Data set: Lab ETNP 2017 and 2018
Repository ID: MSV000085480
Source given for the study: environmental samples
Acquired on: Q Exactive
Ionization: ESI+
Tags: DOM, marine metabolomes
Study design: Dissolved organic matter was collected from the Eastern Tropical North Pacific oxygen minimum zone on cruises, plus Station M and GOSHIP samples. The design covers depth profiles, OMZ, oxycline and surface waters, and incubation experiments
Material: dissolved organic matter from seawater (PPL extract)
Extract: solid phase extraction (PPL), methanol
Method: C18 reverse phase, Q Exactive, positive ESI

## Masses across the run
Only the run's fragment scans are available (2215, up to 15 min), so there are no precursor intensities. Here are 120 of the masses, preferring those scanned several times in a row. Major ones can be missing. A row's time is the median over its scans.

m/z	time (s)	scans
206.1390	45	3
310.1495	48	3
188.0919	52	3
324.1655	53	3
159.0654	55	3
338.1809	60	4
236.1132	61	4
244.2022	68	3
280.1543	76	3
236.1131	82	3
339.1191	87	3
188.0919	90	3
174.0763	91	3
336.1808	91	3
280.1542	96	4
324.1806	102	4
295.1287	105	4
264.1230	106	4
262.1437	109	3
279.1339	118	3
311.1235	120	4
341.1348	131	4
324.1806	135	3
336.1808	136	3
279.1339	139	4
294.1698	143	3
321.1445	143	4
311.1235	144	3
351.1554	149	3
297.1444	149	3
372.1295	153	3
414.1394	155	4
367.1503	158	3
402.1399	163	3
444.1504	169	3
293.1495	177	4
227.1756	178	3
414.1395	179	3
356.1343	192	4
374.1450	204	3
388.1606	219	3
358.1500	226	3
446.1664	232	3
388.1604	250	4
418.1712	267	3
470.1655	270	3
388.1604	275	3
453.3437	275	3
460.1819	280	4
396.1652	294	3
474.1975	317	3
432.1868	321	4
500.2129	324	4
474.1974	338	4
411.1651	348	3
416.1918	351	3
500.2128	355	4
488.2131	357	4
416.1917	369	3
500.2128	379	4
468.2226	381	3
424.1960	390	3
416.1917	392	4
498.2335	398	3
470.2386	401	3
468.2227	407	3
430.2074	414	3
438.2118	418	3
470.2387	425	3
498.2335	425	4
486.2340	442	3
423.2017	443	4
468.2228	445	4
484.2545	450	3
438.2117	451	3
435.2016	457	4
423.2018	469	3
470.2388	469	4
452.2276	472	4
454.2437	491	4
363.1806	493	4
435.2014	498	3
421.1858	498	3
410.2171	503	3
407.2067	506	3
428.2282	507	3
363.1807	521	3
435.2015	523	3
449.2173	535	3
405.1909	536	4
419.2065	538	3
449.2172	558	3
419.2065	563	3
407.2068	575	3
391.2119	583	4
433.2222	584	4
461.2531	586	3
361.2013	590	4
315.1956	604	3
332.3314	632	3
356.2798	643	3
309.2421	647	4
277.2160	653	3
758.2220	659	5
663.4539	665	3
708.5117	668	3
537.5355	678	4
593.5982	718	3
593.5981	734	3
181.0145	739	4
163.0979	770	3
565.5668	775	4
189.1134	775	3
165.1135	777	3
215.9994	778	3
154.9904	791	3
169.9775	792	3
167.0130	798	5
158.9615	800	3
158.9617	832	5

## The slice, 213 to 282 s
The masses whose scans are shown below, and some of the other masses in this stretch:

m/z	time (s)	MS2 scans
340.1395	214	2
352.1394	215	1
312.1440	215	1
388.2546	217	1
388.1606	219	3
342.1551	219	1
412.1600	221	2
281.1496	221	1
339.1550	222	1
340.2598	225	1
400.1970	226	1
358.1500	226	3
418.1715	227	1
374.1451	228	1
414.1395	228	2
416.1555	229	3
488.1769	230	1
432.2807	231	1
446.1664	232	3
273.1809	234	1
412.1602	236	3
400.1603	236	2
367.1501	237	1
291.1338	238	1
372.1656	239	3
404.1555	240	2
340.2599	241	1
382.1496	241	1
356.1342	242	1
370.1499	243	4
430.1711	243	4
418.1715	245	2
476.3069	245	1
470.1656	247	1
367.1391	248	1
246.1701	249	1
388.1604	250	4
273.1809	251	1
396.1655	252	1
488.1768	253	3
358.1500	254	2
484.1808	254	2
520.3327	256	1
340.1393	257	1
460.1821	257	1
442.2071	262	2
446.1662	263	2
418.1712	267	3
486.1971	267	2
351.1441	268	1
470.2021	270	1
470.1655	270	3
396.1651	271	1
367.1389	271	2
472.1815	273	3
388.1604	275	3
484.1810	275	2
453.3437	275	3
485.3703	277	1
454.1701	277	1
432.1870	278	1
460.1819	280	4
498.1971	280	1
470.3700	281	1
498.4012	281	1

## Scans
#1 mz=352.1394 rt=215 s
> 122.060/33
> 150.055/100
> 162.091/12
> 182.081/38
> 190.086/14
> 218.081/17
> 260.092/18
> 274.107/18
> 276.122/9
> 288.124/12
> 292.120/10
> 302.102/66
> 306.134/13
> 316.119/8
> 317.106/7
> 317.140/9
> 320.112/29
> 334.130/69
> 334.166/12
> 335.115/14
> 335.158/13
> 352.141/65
Composition C17H22NO7+; not identified further. Estimated probability 1.00.
Assigned peaks: 122.060 C7H8NO+ | 150.055 C8H8NO2+ | 162.091 C10H12NO+ | 182.081 C9H12NO3+ | 190.086 C11H12NO2+ | 218.081 C12H12NO3+ | 260.092 C14H14NO4+ loss of C3H8O3 | 274.107 C15H16NO4+ loss of C2H6O3 | 288.124 C16H18NO4+ loss of CH2O2 + H2O | 302.102 C16H16NO5+ | 306.134 C16H20NO5+ loss of CH2O2 | 316.119 C17H18NO5+ loss of 2 H2O | 320.112 C16H18NO6+ loss of CH4O | 334.130 C17H20NO6+ loss of H2O | 352.141 C17H22NO7+ (precursor)

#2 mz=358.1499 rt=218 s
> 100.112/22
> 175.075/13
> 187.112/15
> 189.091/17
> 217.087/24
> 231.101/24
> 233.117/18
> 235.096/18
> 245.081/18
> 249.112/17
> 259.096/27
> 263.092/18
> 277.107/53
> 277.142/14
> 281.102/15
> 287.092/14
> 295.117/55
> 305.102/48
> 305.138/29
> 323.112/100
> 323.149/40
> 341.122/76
Composition C16H24NO8+; not identified further. Estimated probability 1.00.
Assigned peaks: 175.075 C11H11O2+ | 187.112 C13H15O+ | 189.091 C12H13O2+ | 217.087 C13H13O3+ | 231.101 C14H15O3+ | 233.117 C14H17O3+ | 235.096 C13H15O4+ | 245.081 C14H13O4+ | 249.112 C14H17O4+ | 259.096 C15H15O4+ | 263.092 C14H15O5+ | 277.107 C15H17O5+ | 281.102 C14H17O6+ loss of C2H7NO2 | 287.092 C16H15O5+ | 295.117 C15H19O6+ loss of CH5NO2 | 305.102 C16H17O6+ loss of 2 H2O + NH3 | 323.112 C16H19O7+ loss of H2O + NH3 | 341.122 C16H21O8+ loss of NH3

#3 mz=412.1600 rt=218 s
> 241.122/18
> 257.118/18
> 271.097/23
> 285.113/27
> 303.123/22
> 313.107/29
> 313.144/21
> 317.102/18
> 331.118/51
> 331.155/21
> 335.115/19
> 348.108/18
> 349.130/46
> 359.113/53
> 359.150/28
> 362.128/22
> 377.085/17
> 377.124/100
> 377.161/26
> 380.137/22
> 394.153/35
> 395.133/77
Ion C19H26NO9+, likely [M+NH4]+ of C19H22O9; structure open. Estimated probability 0.93.
Assigned peaks: 241.122 C16H17O2+ | 257.118 C16H17O3+ | 271.097 C16H15O4+ | 285.113 C17H17O4+ | 303.123 C17H19O5+ | 313.107 C18H17O5+ | 317.102 C17H17O6+ | 331.118 C18H19O6+ | 348.108 C17H18NO7+ | 349.130 C18H21O7+ loss of CH5NO2 | 359.113 C19H19O7+ loss of 2 H2O + NH3 | 377.124 C19H21O8+ loss of H2O + NH3 | 395.133 C19H23O9+ loss of NH3

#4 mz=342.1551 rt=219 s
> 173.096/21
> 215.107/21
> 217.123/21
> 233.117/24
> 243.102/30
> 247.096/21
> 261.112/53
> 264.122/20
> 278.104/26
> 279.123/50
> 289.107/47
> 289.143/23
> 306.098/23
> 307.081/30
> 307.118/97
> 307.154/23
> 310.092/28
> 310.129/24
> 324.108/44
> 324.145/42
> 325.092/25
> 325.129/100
Composition C16H24NO7+; not identified further. Estimated probability 1.00.
Assigned peaks: 173.096 C12H13O+ | 215.107 C14H15O2+ | 217.123 C14H17O2+ | 233.117 C14H17O3+ | 243.102 C15H15O3+ | 247.096 C14H15O4+ | 261.112 C15H17O4+ | 279.123 C15H19O5+ loss of CH5NO2 | 289.107 C16H17O5+ loss of 2 H2O + NH3 | 307.118 C16H19O6+ loss of H2O + NH3 | 310.129 C15H20NO6+ loss of CH4O | 324.145 C16H22NO6+ loss of H2O | 325.129 C16H21O7+ loss of NH3

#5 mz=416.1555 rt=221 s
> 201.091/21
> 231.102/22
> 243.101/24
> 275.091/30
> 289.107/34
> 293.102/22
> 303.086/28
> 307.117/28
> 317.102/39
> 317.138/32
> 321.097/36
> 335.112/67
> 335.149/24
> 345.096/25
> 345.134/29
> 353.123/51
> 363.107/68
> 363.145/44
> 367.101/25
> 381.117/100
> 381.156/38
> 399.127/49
Ion C18H26NO10+, likely [M+NH4]+ of C18H22O10; structure open. Estimated probability 0.97.
Assigned peaks: 201.091 C13H13O2+ | 231.102 C14H15O3+ | 243.101 C15H15O3+ | 275.091 C15H15O5+ | 289.107 C16H17O5+ | 293.102 C15H17O6+ | 303.086 C16H15O6+ | 307.117 C16H19O6+ | 317.102 C17H17O6+ | 321.097 C16H17O7+ | 335.112 C17H19O7+ | 345.096 C18H17O7+ | 353.123 C17H21O8+ loss of CH5NO2 | 363.107 C18H19O8+ loss of 2 H2O + NH3 | 367.101 C17H19O9+ | 381.117 C18H21O9+ loss of H2O + NH3 | 399.127 C18H23O10+ loss of NH3

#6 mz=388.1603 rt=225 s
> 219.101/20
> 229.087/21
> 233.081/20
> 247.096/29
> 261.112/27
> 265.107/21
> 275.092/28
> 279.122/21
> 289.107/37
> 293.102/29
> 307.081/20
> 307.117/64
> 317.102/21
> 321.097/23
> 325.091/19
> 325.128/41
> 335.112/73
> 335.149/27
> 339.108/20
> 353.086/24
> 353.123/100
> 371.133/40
Ion C17H26NO9+, likely [M+NH4]+ of C17H22O9; structure open. Estimated probability 0.95.
Assigned peaks: 219.101 C13H15O3+ | 247.096 C14H15O4+ | 261.112 C15H17O4+ | 265.107 C14H17O5+ | 275.092 C15H15O5+ | 279.122 C15H19O5+ | 289.107 C16H17O5+ | 293.102 C15H17O6+ | 307.081 C15H15O7+ | 307.117 C16H19O6+ | 317.102 C17H17O6+ | 321.097 C16H17O7+ | 325.091 C15H17O8+ | 325.128 C16H21O7+ loss of CH5NO2 | 335.112 C17H19O7+ loss of 2 H2O + NH3 | 339.108 C16H19O8+ | 353.123 C17H21O8+ loss of H2O + NH3 | 371.133 C17H23O9+ loss of NH3

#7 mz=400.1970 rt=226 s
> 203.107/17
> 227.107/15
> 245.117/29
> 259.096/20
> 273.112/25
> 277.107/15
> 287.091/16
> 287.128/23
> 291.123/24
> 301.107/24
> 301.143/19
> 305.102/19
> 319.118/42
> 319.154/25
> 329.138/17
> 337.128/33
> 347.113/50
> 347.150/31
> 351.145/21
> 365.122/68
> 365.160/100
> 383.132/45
Ion C19H30NO8+, likely [M+NH4]+ of C19H26O8; structure open. Estimated probability 0.95.
Assigned peaks: 203.107 C13H15O2+ | 273.112 C16H17O4+ | 287.091 C16H15O5+ | 287.128 C17H19O4+ | 291.123 C16H19O5+ | 301.107 C17H17O5+ | 301.143 C18H21O4+ | 305.102 C16H17O6+ | 319.118 C17H19O6+ | 319.154 C18H23O5+ | 329.138 C19H21O5+ | 337.128 C17H21O7+ | 347.150 C19H23O6+ loss of 2 H2O + NH3 | 351.145 C18H23O7+ | 365.160 C19H25O7+ loss of H2O + NH3

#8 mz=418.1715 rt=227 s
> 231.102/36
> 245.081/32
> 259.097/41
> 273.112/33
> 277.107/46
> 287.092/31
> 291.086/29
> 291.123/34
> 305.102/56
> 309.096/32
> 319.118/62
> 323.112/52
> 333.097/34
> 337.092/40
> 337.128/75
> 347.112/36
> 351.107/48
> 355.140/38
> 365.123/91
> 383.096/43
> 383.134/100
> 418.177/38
Ion C18H28NO10+, likely [M+NH4]+ of C18H24O10; structure open. Estimated probability 0.93.
Assigned peaks: 259.097 C15H15O4+ | 273.112 C16H17O4+ | 277.107 C15H17O5+ | 287.092 C16H15O5+ | 291.086 C15H15O6+ | 291.123 C16H19O5+ | 305.102 C16H17O6+ | 309.096 C15H17O7+ | 319.118 C17H19O6+ | 323.112 C16H19O7+ | 333.097 C17H17O7+ | 337.092 C16H17O8+ | 337.128 C17H21O7+ | 347.112 C18H19O7+ | 351.107 C17H19O8+ | 355.140 C17H23O8+ loss of CH5NO2 | 365.123 C18H21O8+ loss of 2 H2O + NH3 | 383.134 C18H23O9+ loss of H2O + NH3

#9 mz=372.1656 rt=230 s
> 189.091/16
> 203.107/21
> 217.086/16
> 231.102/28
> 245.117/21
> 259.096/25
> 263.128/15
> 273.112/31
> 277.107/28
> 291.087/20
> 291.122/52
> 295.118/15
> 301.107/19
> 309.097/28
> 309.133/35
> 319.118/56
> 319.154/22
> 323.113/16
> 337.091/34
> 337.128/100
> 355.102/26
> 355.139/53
Ion C17H26NO8+, likely [M+NH4]+ of C17H22O8; structure open. Estimated probability 0.99.
Assigned peaks: 189.091 C12H13O2+ | 203.107 C13H15O2+ | 231.102 C14H15O3+ | 245.117 C15H17O3+ | 259.096 C15H15O4+ | 263.128 C15H19O4+ | 273.112 C16H17O4+ | 277.107 C15H17O5+ | 291.087 C15H15O6+ | 291.122 C16H19O5+ | 295.118 C15H19O6+ loss of C2H7NO2 | 301.107 C17H17O5+ | 309.097 C15H17O7+ | 309.133 C16H21O6+ loss of CH5NO2 | 319.118 C17H19O6+ loss of 2 H2O + NH3 | 323.113 C16H19O7+ | 337.128 C17H21O7+ loss of H2O + NH3 | 355.139 C17H23O8+ loss of NH3

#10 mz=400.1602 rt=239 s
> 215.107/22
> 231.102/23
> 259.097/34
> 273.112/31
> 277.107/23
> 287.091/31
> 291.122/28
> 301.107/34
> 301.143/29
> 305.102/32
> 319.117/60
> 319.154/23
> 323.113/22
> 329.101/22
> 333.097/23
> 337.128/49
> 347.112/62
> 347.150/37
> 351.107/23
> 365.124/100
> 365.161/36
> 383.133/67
Composition C18H26NO9+; not identified further. Estimated probability 1.00.
Assigned peaks: 215.107 C14H15O2+ | 231.102 C14H15O3+ | 259.097 C15H15O4+ | 273.112 C16H17O4+ | 277.107 C15H17O5+ | 287.091 C16H15O5+ | 291.122 C16H19O5+ | 301.107 C17H17O5+ | 305.102 C16H17O6+ | 319.117 C17H19O6+ | 323.113 C16H19O7+ loss of C2H7NO2 | 329.101 C18H17O6+ | 333.097 C17H17O7+ | 337.128 C17H21O7+ loss of CH5NO2 | 347.112 C18H19O7+ loss of 2 H2O + NH3 | 351.107 C17H19O8+ | 365.124 C18H21O8+ loss of H2O + NH3 | 383.133 C18H23O9+ loss of NH3

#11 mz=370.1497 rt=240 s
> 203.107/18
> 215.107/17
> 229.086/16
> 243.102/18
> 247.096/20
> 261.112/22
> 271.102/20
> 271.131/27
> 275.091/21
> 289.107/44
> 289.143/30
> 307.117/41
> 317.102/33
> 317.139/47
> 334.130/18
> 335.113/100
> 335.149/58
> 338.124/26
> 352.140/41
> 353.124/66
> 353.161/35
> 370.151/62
Composition C17H24NO8+; not identified further. Estimated probability 0.99.
Assigned peaks: 203.107 C13H15O2+ | 215.107 C14H15O2+ | 229.086 C14H13O3+ | 243.102 C15H15O3+ | 247.096 C14H15O4+ | 261.112 C15H17O4+ | 275.091 C15H15O5+ | 289.107 C16H17O5+ | 307.117 C16H19O6+ loss of CH5NO2 | 317.102 C17H17O6+ loss of 2 H2O + NH3 | 334.130 C17H20NO6+ loss of 2 H2O | 335.113 C17H19O7+ loss of H2O + NH3 | 338.124 C16H20NO7+ loss of CH4O | 352.140 C17H22NO7+ loss of H2O | 353.124 C17H21O8+ loss of NH3 | 370.151 C17H24NO8+ (precursor)

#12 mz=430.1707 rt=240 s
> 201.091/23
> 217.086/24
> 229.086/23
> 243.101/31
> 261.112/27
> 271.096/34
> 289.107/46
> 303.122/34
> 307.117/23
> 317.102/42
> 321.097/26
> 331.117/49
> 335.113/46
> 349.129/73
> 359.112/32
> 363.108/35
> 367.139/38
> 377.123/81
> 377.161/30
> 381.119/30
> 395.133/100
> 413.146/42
Ion C19H28NO10+, likely [M+NH4]+ of C19H24O10; structure open. Estimated probability 0.94.
Assigned peaks: 201.091 C13H13O2+ | 217.086 C13H13O3+ | 229.086 C14H13O3+ | 261.112 C15H17O4+ | 271.096 C16H15O4+ | 289.107 C16H17O5+ | 303.122 C17H19O5+ | 307.117 C16H19O6+ | 317.102 C17H17O6+ | 321.097 C16H17O7+ | 331.117 C18H19O6+ | 335.113 C17H19O7+ | 349.129 C18H21O7+ | 359.112 C19H19O7+ | 363.108 C18H19O8+ | 367.139 C18H23O8+ loss of CH5NO2 | 377.123 C19H21O8+ loss of 2 H2O + NH3 | 381.119 C18H21O9+ | 395.133 C19H23O9+ loss of H2O + NH3 | 413.146 C19H25O10+ loss of NH3

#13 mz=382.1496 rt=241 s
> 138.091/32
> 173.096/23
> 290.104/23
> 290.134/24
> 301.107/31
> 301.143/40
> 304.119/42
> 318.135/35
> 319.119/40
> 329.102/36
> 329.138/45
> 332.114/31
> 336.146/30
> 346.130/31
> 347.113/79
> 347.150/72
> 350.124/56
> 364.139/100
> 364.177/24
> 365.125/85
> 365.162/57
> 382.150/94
Composition C18H24NO8+; not identified further. Estimated probability 1.00.
Assigned peaks: 173.096 C12H13O+ | 301.107 C17H17O5+ | 304.119 C16H18NO5+ loss of C2H6O3 | 319.119 C17H19O6+ loss of CH5NO2 | 329.102 C18H17O6+ loss of 2 H2O + NH3 | 332.114 C17H18NO6+ | 347.113 C18H19O7+ loss of H2O + NH3 | 350.124 C17H20NO7+ loss of CH4O | 364.139 C18H22NO7+ loss of H2O | 382.150 C18H24NO8+ (precursor)

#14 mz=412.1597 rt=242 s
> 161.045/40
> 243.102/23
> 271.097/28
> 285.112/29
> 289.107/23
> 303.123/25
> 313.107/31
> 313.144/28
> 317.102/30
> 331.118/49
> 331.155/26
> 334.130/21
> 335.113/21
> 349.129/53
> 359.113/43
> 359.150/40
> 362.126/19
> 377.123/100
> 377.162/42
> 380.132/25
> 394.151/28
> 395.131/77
Composition C19H26NO9+; not identified further. Estimated probability 0.99.
Assigned peaks: 161.045 C6H9O5+ | 243.102 C15H15O3+ | 271.097 C16H15O4+ | 285.112 C17H17O4+ | 289.107 C16H17O5+ | 303.123 C17H19O5+ | 313.107 C18H17O5+ | 317.102 C17H17O6+ | 331.118 C18H19O6+ | 334.130 C17H20NO6+ loss of C2H6O3 | 335.113 C17H19O7+ loss of C2H7NO2 | 349.129 C18H21O7+ loss of CH5NO2 | 359.113 C19H19O7+ loss of 2 H2O + NH3 | 377.123 C19H21O8+ loss of H2O + NH3 | 394.151 C19H24NO8+ loss of H2O

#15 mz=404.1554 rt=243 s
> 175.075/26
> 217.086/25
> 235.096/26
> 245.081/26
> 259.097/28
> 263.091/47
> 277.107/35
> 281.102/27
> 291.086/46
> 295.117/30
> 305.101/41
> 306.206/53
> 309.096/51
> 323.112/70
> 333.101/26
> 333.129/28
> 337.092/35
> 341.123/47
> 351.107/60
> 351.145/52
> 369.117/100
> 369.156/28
Ion C17H26NO10+, likely [M+NH4]+ of C17H22O10; structure open. Estimated probability 0.91.
Assigned peaks: 175.075 C11H11O2+ | 217.086 C13H13O3+ | 235.096 C13H15O4+ | 245.081 C14H13O4+ | 259.097 C15H15O4+ | 263.091 C14H15O5+ | 277.107 C15H17O5+ | 281.102 C14H17O6+ | 291.086 C15H15O6+ | 295.117 C15H19O6+ | 305.101 C16H17O6+ | 309.096 C15H17O7+ | 323.112 C16H19O7+ | 337.092 C16H17O8+ | 341.123 C16H21O8+ loss of CH5NO2 | 351.107 C17H19O8+ loss of 2 H2O + NH3 | 369.117 C17H21O9+ loss of H2O + NH3

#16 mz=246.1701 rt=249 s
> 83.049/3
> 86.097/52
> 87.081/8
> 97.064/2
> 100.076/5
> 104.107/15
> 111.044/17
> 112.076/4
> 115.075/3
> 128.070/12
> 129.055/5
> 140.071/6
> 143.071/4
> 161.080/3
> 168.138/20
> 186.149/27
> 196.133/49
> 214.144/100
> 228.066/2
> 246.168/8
Composition C12H24NO4+; not identified further. Estimated probability 1.00.
Assigned peaks: 86.097 C5H12N+ | 87.081 C5H11O+ | 100.076 C5H10NO+ | 104.107 C5H14NO+ | 111.044 C6H7O2+ | 128.070 C6H10NO2+ | 129.055 C6H9O3+ | 143.071 C7H11O3+ | 168.138 C10H18NO+ loss of C2H6O3 | 186.149 C10H20NO2+ loss of C2H4O2 | 196.133 C11H18NO2+ | 214.144 C11H20NO3+ loss of CH4O | 246.168 C12H24NO4+ (precursor)

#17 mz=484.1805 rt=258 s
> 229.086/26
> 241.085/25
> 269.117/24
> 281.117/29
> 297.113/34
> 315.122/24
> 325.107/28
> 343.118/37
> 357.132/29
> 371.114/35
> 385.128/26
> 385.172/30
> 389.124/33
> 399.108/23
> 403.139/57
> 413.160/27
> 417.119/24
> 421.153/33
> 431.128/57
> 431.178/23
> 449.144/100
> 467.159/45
Composition C22H30NO11+; not identified further. Estimated probability 0.97.
Assigned peaks: 229.086 C14H13O3+ | 241.085 C15H13O3+ | 269.117 C17H17O3+ | 315.122 C18H19O5+ | 325.107 C19H17O5+ | 343.118 C19H19O6+ | 357.132 C20H21O6+ | 371.114 C20H19O7+ | 385.128 C21H21O7+ | 385.172 C18H27NO8+• | 389.124 C20H21O8+ | 399.108 C21H19O8+ | 403.139 C21H23O8+ | 417.119 C21H21O9+ | 431.178 C19H29NO10+• | 449.144 C22H25O10+ loss of H2O + NH3

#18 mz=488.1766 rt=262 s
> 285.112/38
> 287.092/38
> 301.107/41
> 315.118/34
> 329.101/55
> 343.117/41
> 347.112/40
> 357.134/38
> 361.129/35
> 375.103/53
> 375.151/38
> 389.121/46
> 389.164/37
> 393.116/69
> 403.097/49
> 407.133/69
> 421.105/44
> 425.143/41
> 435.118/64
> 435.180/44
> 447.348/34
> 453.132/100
Ion C21H30NO12+, likely [M+NH4]+ of C21H26O12; structure open.

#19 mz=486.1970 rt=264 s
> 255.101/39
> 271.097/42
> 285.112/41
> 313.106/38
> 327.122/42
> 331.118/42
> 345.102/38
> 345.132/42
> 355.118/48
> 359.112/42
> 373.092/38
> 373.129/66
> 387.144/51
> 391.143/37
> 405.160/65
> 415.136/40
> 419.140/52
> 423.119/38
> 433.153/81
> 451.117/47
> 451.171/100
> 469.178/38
Composition C22H32NO11+; not identified further.

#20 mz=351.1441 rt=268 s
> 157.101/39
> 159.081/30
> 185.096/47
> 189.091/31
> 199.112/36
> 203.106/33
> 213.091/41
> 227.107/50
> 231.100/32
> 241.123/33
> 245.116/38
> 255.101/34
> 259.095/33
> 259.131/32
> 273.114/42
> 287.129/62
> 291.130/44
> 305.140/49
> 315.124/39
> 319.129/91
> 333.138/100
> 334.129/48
Mass differences fit 2 H2O to 315.124, CH2O2 + H2O to 287.129, C6H10O5 to 189.091. Small ions: 157.101 C12H13+.

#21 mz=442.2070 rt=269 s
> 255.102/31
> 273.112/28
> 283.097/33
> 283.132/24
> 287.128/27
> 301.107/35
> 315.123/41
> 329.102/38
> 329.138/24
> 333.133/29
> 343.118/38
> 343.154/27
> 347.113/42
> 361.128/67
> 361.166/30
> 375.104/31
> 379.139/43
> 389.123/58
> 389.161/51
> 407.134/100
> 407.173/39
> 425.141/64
Ion C21H32NO9+, likely [M+NH4]+ of C21H28O9; structure open. Estimated probability 0.90.
Assigned peaks: 283.132 C18H19O3+ | 315.123 C18H19O5+ | 329.102 C18H17O6+ | 329.138 C19H21O5+ | 333.133 C18H21O6+ | 343.118 C19H19O6+ | 343.154 C20H23O5+ | 347.113 C18H19O7+ | 361.128 C19H21O7+ | 361.166 C20H25O6+ | 379.139 C19H23O8+ | 389.161 C21H25O7+ loss of 2 H2O + NH3

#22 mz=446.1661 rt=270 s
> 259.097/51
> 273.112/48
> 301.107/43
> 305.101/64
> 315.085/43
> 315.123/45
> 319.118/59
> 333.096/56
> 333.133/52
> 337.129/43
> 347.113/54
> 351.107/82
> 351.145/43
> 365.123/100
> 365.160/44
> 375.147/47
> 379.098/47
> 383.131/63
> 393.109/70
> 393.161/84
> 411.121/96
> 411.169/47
Tentative composition C19H28NO11+. Estimated probability 0.69.
Assigned peaks: 273.112 C16H17O4+ | 301.107 C17H17O5+ | 305.101 C16H17O6+ | 315.085 C17H15O6+ | 315.123 C18H19O5+ | 319.118 C17H19O6+ | 333.096 C17H17O7+ | 333.133 C18H21O6+ | 337.129 C17H21O7+ | 347.113 C18H19O7+ | 351.107 C17H19O8+ | 351.145 C18H23O7+ loss of CH5NO4 | 365.123 C18H21O8+

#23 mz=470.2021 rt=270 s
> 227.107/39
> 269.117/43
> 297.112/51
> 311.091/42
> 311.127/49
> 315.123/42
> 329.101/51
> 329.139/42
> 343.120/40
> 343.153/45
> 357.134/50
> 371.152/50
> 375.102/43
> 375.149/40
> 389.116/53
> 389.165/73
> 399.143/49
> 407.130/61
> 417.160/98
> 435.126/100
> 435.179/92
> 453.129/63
Composition C22H32NO10+; not identified further.

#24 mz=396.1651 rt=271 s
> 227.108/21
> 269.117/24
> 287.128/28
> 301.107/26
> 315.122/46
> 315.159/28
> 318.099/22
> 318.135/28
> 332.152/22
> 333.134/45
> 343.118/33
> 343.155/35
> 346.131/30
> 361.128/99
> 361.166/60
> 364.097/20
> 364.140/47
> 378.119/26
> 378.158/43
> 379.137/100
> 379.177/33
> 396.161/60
Mass differences fit CH4O to 364.140, H2O + NH3 to 361.128.

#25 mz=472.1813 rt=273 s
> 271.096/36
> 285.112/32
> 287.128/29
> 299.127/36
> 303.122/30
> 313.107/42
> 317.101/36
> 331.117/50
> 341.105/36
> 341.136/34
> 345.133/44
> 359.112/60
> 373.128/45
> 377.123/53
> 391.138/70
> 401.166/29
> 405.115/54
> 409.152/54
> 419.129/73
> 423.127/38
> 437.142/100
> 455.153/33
Ion C21H30NO11+, likely [M+NH4]+ of C21H26O11; structure open. Estimated probability 0.99.
Assigned peaks: 287.128 C17H19O4+ | 299.127 C18H19O4+ | 303.122 C17H19O5+ | 313.107 C18H17O5+ | 331.117 C18H19O6+ | 345.133 C19H21O6+ | 359.112 C19H19O7+ | 373.128 C20H21O7+ | 377.123 C19H21O8+ | 391.138 C20H23O8+ | 423.127 C20H23O10+ | 455.153 C21H27O11+ loss of NH3

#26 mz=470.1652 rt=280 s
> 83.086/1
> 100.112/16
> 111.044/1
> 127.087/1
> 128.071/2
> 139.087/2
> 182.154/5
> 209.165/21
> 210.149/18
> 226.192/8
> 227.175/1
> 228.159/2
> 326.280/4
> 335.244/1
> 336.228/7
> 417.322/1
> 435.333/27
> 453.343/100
Tentative composition C21H28NO11+. This scan alone may not settle the call. Much of the strong signal is not assigned to this ion.

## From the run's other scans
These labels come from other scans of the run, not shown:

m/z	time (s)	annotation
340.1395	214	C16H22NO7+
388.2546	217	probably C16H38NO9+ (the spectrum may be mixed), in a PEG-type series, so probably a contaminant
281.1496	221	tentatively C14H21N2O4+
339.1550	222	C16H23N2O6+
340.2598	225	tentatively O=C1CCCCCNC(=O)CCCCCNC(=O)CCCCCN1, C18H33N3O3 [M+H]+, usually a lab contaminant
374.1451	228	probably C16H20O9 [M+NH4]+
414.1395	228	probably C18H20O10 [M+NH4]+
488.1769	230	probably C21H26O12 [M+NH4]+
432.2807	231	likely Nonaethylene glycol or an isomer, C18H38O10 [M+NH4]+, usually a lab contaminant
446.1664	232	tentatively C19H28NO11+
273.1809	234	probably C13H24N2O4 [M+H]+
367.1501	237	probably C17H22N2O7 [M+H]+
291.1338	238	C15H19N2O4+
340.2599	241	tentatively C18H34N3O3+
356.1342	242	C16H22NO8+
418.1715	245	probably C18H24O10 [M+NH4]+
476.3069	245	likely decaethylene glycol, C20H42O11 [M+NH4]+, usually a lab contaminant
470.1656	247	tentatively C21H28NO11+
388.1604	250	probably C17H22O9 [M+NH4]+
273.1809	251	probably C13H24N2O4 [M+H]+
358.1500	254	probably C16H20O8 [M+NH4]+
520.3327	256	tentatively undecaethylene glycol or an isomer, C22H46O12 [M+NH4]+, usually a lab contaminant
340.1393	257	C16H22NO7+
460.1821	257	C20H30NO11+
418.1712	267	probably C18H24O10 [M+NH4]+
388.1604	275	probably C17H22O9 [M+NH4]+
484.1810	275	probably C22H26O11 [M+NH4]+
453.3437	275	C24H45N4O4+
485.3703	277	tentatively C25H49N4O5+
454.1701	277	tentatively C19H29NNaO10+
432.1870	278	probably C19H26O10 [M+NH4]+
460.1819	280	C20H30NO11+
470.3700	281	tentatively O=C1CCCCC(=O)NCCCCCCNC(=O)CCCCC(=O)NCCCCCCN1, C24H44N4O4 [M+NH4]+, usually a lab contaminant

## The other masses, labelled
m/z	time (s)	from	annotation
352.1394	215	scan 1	C17H22NO7+
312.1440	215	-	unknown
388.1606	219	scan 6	probably C17H22O9 [M+NH4]+
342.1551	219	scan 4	C16H24NO7+
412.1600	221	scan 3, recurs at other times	probably C19H22O9 [M+NH4]+ (perhaps background, or a peak's tail)
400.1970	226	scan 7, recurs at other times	probably C19H26O8 [M+NH4]+ (perhaps background, or a peak's tail)
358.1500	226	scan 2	C16H24NO8+
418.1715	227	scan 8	probably C18H24O10 [M+NH4]+
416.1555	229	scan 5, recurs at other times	probably C18H22O10 [M+NH4]+ (perhaps background, or a peak's tail)
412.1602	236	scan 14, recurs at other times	C19H26NO9+ (perhaps background, or a peak's tail)
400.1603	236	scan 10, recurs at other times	C18H26NO9+ (perhaps background, or a peak's tail)
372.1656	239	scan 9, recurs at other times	probably C17H22O8 [M+NH4]+ (perhaps background, or a peak's tail)
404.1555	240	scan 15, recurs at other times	probably C17H22O10 [M+NH4]+ (perhaps background, or a peak's tail)
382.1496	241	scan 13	C18H24NO8+
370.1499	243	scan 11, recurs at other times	C17H24NO8+ (perhaps background, or a peak's tail)
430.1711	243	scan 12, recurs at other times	probably C19H24O10 [M+NH4]+ (perhaps background, or a peak's tail)
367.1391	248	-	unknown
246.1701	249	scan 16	C12H24NO4+
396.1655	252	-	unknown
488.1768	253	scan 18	probably C21H26O12 [M+NH4]+
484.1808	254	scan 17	C22H30NO11+
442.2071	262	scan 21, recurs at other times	probably C21H28O9 [M+NH4]+ (perhaps background, or a peak's tail)
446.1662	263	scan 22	tentatively C19H28NO11+
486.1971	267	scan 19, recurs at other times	probably C22H32NO11+ (perhaps background, or a peak's tail)
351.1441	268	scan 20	unknown
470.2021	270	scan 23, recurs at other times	probably C22H32NO10+ (perhaps background, or a peak's tail)
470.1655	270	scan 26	tentatively C21H28NO11+ (the spectrum may be mixed)
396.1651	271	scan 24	unknown
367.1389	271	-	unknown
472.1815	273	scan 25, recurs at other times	probably C21H26O11 [M+NH4]+ (perhaps background, or a peak's tail)
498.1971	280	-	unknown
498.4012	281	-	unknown